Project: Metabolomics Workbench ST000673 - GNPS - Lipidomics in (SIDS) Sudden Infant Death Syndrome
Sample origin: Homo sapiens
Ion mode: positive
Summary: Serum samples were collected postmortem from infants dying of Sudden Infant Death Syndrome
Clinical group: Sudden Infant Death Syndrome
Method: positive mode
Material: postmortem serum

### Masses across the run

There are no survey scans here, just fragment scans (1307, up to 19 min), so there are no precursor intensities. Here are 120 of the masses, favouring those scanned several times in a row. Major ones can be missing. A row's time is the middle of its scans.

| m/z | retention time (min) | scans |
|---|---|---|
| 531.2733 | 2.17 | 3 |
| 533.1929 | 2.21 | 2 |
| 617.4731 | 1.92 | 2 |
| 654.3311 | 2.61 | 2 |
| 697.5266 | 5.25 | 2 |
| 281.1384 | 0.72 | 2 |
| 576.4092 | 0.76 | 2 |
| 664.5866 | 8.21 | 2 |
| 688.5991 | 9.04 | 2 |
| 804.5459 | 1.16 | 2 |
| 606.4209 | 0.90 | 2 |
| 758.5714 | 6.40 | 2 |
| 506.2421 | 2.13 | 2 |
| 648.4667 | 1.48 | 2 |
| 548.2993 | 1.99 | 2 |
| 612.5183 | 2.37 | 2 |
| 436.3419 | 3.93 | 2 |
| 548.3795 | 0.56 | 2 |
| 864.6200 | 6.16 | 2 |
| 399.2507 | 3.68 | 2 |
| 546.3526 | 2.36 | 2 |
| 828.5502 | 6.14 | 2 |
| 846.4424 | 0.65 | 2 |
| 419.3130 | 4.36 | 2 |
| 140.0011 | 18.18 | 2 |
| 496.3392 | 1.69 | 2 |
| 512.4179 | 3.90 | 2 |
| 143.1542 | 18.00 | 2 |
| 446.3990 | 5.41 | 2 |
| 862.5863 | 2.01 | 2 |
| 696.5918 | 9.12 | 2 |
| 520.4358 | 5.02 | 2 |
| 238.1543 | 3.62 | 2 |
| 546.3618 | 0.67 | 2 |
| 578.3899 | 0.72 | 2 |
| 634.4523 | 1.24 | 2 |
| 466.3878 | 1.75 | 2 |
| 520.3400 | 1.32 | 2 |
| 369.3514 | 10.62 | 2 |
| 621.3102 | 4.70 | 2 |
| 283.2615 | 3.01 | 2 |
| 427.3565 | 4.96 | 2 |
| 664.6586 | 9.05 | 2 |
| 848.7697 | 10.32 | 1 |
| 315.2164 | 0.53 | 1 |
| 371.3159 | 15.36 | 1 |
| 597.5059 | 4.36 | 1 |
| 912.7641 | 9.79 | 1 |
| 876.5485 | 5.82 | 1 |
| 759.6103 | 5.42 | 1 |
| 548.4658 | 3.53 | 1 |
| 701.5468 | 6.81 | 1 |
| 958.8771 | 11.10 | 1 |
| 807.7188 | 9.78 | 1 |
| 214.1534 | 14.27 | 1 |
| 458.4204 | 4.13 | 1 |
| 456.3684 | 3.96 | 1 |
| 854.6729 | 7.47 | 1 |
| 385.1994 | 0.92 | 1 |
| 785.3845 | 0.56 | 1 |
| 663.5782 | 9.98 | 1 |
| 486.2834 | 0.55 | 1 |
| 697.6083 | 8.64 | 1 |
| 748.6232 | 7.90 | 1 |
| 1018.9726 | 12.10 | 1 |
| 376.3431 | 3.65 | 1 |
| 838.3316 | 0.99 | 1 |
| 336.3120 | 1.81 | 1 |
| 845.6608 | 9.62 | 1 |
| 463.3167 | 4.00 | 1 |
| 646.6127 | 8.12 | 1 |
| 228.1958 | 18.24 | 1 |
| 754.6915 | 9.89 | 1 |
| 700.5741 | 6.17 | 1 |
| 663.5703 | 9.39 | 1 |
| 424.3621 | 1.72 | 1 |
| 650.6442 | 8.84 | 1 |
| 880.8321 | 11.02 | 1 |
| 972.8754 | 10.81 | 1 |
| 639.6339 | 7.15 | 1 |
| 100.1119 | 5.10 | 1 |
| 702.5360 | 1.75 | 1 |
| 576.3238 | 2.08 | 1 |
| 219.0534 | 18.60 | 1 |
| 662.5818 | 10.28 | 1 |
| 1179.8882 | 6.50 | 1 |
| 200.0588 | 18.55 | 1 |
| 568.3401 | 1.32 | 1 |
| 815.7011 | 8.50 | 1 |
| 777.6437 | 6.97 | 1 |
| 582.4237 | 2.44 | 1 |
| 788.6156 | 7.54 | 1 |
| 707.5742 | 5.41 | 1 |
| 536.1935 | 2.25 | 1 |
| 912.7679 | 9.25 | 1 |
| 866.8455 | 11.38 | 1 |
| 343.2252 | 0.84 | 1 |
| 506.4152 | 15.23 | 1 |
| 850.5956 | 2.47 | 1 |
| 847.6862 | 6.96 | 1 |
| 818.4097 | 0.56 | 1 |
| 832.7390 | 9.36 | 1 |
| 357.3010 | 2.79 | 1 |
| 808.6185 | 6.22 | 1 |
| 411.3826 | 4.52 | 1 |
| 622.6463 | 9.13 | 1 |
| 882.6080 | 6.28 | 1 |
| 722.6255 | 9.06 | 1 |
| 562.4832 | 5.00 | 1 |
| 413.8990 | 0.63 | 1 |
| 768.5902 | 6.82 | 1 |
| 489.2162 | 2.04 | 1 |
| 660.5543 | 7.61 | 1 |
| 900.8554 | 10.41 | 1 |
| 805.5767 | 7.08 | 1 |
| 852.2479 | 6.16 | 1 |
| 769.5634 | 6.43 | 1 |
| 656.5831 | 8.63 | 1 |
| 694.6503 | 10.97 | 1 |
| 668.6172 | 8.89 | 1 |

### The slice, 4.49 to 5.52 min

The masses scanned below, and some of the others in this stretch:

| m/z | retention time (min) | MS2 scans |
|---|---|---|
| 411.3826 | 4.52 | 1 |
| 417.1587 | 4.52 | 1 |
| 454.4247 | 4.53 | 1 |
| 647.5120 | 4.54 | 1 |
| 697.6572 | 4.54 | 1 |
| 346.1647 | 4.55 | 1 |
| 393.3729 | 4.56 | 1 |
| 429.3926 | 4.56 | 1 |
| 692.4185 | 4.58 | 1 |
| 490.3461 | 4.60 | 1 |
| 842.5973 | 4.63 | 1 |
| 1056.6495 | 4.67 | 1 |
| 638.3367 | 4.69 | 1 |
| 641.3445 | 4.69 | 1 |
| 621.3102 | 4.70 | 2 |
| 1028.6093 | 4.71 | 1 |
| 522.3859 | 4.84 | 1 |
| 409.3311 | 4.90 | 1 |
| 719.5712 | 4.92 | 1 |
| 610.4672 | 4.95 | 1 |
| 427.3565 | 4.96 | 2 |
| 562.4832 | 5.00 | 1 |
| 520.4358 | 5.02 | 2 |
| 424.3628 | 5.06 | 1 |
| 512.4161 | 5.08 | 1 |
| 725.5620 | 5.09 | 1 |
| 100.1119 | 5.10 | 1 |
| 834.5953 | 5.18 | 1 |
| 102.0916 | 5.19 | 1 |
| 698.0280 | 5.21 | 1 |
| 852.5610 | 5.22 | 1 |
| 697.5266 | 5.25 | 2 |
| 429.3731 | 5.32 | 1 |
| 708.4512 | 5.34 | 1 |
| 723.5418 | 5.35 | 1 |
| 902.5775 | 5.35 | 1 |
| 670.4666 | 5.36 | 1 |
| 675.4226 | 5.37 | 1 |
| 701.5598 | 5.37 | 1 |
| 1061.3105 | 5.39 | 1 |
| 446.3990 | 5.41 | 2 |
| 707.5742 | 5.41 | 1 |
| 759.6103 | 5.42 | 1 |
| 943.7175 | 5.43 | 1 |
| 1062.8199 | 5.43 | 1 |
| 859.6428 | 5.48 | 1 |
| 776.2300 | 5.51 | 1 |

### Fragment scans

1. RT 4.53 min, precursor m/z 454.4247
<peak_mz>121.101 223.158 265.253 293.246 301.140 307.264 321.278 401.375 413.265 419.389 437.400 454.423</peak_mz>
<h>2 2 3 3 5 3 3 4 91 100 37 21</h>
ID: C28H56NO3+; most likely C28H52O3 as [M+NH4]+. No structure assigned.
Peak assignments:
  419.389: C28H51O2+ loss of H2O + NH3
  437.400: C28H53O3+ loss of NH3
  454.423: C28H56NO3+ (precursor)

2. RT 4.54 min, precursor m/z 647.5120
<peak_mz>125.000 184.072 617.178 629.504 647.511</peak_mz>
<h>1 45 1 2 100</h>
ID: Fragments are those of a sphingomyelin. Mass fits SM 30:1;O2, C35H71N2O6P, as [M+H]+.
Peak assignments:
  629.504: C35H70N2O5P+ loss of H2O
  647.511: C35H72N2O6P+ (precursor)

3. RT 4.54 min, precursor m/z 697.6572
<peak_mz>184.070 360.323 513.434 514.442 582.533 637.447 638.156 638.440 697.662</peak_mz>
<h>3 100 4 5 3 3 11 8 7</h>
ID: Composition C44H86N2NaO2+; not identified further. This ion alone may not settle the call.
Peak assignments:
  360.323: C22H43NNaO+
  697.662: C44H86N2NaO2+ (precursor)

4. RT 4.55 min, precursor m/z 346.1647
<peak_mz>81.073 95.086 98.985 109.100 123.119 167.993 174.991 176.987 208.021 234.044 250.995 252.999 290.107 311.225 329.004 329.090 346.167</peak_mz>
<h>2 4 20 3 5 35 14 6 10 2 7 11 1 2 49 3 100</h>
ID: Ion formula probably C19H24NO5+. The call may need more than this one scan.

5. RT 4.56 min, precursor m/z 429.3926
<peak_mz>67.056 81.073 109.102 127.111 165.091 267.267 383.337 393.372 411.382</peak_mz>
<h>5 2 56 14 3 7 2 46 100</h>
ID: C26H53O4+; most likely C26H52O4 as [M+H]+. No structure assigned. Likely class: Fatty Acyls.
Peak assignments:
  109.102: C8H13+
  127.111: C8H15O+
  393.372: C26H49O2+ loss of 2 H2O
  411.382: C26H51O3+ loss of H2O

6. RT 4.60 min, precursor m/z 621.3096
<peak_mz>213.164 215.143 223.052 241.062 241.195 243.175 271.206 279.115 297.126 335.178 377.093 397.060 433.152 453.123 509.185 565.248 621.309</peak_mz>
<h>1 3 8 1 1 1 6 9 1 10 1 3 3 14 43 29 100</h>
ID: C33H51O7P2+; most likely C33H50O7P2 as [M+H]+. No structure assigned. Likely class: Benzene and substituted derivatives.
Peak assignments:
  215.143: C15H19O+
  223.052: C11H12O3P+
  271.206: C19H27O+
  279.115: C15H20O3P+
  397.060: C17H19O7P2+
  433.152: C19H31O7P2+ loss of C14H20
  453.123: C21H27O7P2+ loss of C12H24
  509.185: C25H35O7P2+ loss of C8H16
  565.248: C29H43O7P2+ loss of C4H8
  621.309: C33H51O7P2+ (precursor)

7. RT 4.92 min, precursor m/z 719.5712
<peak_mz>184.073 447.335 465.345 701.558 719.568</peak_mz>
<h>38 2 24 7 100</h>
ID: C39H80N2O7P+; most likely C39H79N2O7P as [M+H]+. No structure assigned.
Peak assignments:
  184.073: C5H15NO4P+
  447.335: C23H48N2O4P+
  465.345: C23H50N2O5P+
  701.558: C39H78N2O6P+ loss of H2O
  719.568: C39H80N2O7P+ (precursor)

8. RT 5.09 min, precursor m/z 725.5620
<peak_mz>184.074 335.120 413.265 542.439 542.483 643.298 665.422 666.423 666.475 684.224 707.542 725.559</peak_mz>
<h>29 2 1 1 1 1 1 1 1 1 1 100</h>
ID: [M+H]+ of SM 36:4;O2, C41H77N2O6P.
Peak assignments:
  184.074: C5H15NO4P+
  725.559: C41H78N2O6P+ (precursor)

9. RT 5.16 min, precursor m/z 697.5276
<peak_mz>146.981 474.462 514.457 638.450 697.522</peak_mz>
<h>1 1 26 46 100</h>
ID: [M+Na]+ of SM 32:1;O2, C37H75N2O6P.
Peak assignments:
  514.457: C32H61NNaO2+ loss of C5H14NO4P
  638.450: C34H66NNaO6P+ loss of C3H9N
  697.522: C37H75N2NaO6P+ (precursor)

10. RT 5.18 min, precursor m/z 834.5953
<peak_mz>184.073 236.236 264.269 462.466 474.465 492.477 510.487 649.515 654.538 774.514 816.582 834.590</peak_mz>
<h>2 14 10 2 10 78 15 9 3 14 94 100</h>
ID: A weak lead: Hex2Cer 32:1;O2, C44H83NO13, [M+H]+.
Peak assignments:
  264.269: C18H34N+
  474.465: C32H60NO+
  492.477: C32H62NO2+
  510.487: C32H64NO3+
  774.514: C41H74O13+•
  816.582: C44H82NO12+ loss of H2O
  834.590: C44H84NO13+ (precursor)

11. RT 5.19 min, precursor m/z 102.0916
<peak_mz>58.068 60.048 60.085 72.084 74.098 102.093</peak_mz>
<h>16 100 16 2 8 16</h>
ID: Ion formula probably C5H12NO+. Much of the strong signal is not assigned to this ion.

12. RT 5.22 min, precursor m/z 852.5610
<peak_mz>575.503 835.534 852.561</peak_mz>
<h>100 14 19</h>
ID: Level 3: PI 34:2 | C43H79O13P | [M+NH4]+.
Peak assignments:
  575.503: C37H67O4+
  835.534: C43H80O13P+ loss of NH3
  852.561: C43H83NO13P+ (precursor)

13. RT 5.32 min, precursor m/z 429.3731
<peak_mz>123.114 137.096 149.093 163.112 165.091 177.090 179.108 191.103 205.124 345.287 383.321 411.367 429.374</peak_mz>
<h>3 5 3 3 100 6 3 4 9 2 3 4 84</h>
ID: C29H49O2+; most likely C29H48O2 as [M+H]+. No structure assigned. This scan alone may not settle the call.
Structure candidates for C29H48O2 [M+H]+, most likely first:
  Cc1c(C)c2c(c(C)c1O)CCC(C)(C=CCC(C)CCCC(C)CCCC(C)C)O2 17%
  Cc1c(C)c2c(c(C)c1O)CCC(C)(CCCC(C)CCCC(C)CCC1CC1C)O2 5%
  C=C(C)C(CCC(C)CCCC(C)C)CCC1(C)CCc2c(C)c(O)c(C)c(C)c2O1 4%
  CCCCCCCCCCCCCC=CCC1(C)CCc2c(C)c(O)c(C)c(C)c2O1 3%
  none of these 71%
Peak assignments:
  137.096: C9H13O+
  165.091: C10H13O2+
  429.374: C29H49O2+ (precursor)

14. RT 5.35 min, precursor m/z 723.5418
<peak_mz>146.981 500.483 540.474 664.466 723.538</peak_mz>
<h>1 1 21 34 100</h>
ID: A weak lead: SM 34:2;O2, C39H77N2O6P, [M+Na]+.
Peak assignments:
  540.474: C34H63NNaO2+ loss of C5H14NO4P
  664.466: C36H68NNaO6P+ loss of C3H9N
  723.538: C39H77N2NaO6P+ (precursor)

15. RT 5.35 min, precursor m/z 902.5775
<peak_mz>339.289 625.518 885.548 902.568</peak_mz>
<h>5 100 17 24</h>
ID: Lipid: PI 38:5 (C47H81O13P, [M+NH4]+). Only the total of carbons and double bonds is known.
Peak assignments:
  339.289: C21H39O3+
  885.548: C47H82O13P+ loss of NH3
  902.568: C47H85NO13P+ (precursor)

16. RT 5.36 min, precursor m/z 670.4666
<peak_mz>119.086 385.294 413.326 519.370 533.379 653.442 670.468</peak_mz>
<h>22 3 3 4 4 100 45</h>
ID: C40H64NO7+; most likely C40H60O7 as [M+NH4]+. No structure assigned.
Peak assignments:
  119.086: C9H11+
  519.370: C31H51O6+ loss of C9H13NO
  653.442: C40H61O7+ loss of NH3
  670.468: C40H64NO7+ (precursor)

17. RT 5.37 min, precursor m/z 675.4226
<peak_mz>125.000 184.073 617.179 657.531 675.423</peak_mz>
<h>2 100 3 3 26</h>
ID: Appears at about the same time as scan 16, and together they fit one molecule, C40H60O7, as [M+NH4]+ there and [M+Na]+ here. Without that clue: Candidate ion formulas, none certain: C40H60NaO7+, score 0.09.

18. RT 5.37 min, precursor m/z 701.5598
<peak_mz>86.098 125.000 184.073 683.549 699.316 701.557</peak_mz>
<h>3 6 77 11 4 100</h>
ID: Comes out with scan 14, and the two masses fit one molecule, C39H77N2O6P, as [M+Na]+ there and [M+H]+ here. Level 3: SM 34:2;O2 | C39H77N2O6P | [M+H]+. Sum composition; the individual chains are not resolved.
Peak assignments:
  125.000: C2H6O4P+
  184.073: C5H15NO4P+
  683.549: C39H76N2O5P+ loss of H2O
  701.557: C39H78N2O6P+ (precursor)

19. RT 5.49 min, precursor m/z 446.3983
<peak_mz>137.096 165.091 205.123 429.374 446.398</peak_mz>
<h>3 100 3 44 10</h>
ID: Ion formula probably C29H52NO2+.
Peak assignments:
  165.091: C10H13O2+
  429.374: C29H49O2+ loss of NH3
  446.398: C29H52NO2+ (precursor)

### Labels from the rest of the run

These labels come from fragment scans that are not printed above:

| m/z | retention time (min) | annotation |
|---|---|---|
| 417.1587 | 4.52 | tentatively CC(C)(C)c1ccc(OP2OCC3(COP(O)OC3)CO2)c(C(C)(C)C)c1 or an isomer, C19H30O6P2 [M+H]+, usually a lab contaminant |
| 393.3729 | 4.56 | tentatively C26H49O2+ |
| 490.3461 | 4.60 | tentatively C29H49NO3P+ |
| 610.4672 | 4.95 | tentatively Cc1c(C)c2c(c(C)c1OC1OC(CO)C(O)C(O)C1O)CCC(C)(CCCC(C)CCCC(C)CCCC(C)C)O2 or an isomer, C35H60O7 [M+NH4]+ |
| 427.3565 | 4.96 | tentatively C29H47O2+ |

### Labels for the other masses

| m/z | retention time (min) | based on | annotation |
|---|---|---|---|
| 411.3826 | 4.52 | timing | probably [M+H-H2O]+ of the molecule that gives 429.3926 (C26H52O4) |
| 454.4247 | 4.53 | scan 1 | probably C28H52O3 [M+NH4]+ |
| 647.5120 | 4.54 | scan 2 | SM 30:1;O2, C35H71N2O6P [M+H]+ |
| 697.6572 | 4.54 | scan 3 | probably C44H86N2NaO2+ |
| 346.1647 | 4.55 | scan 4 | tentatively C19H24NO5+ |
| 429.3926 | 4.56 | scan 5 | probably C26H52O4 [M+H]+ |
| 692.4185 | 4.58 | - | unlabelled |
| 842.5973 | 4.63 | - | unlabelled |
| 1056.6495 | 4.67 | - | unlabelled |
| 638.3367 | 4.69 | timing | probably [M+NH4]+ of the molecule that gives 621.3102 (C33H50O7P2) |
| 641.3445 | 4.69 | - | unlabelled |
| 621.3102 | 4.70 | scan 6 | probably C33H50O7P2 [M+H]+ |
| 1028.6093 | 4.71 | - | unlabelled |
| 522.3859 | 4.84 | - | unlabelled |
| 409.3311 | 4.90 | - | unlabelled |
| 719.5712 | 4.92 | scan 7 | probably C39H79N2O7P [M+H]+ |
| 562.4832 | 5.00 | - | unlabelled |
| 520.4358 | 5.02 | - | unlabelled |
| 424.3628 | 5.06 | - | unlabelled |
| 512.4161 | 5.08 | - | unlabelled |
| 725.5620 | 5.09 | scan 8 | SM 36:4;O2, C41H77N2O6P [M+H]+ |
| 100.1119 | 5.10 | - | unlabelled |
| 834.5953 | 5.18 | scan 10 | tentatively Hex2Cer 32:1;O2, C44H83NO13 [M+H]+ |
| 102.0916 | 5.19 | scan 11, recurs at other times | tentatively C5H12NO+ (the spectrum may be mixed) (perhaps background, or a peak's tail) |
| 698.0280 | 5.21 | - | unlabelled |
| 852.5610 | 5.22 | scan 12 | PI 34:2, C43H79O13P [M+NH4]+ |
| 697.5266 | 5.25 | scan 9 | SM 32:1;O2, C37H75N2O6P [M+Na]+ |
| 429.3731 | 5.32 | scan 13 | probably C29H48O2 [M+H]+ |
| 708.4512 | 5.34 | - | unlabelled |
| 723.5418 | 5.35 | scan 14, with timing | probably [M+Na]+ of the molecule that gives 701.5598 (SM 34:2;O2) |
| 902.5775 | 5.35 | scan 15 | PI 38:5, C47H81O13P [M+NH4]+ |
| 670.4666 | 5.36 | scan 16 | probably C40H60O7 [M+NH4]+ |
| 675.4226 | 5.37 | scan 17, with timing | probably [M+Na]+ of the molecule that gives 670.4666 (C40H60O7) |
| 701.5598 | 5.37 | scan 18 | SM 34:2;O2, C39H77N2O6P [M+H]+ |
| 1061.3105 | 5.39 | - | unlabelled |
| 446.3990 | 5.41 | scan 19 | tentatively C29H52NO2+ |
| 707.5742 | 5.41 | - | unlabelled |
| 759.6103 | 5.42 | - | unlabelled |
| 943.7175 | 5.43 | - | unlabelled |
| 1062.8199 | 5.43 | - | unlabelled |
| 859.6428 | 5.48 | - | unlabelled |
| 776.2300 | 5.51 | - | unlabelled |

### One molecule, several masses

- At 4.56 min, 2 masses probably come from one molecule, C26H52O4: 429.3926 [M+H]+ and 411.3826 [M+H-H2O]+.
- At 4.70 min, 2 masses probably come from one molecule, C33H50O7P2: 621.3102 [M+H]+ and 638.3367 [M+NH4]+.
- At 5.36 min, 2 masses probably come from one molecule, C40H60O7: 670.4666 [M+NH4]+ and 675.4226 [M+Na]+.
- At 5.37 min, 2 masses probably come from one molecule, SM 34:2;O2 (C39H77N2O6P): 701.5598 [M+H]+ and 723.5418 [M+Na]+.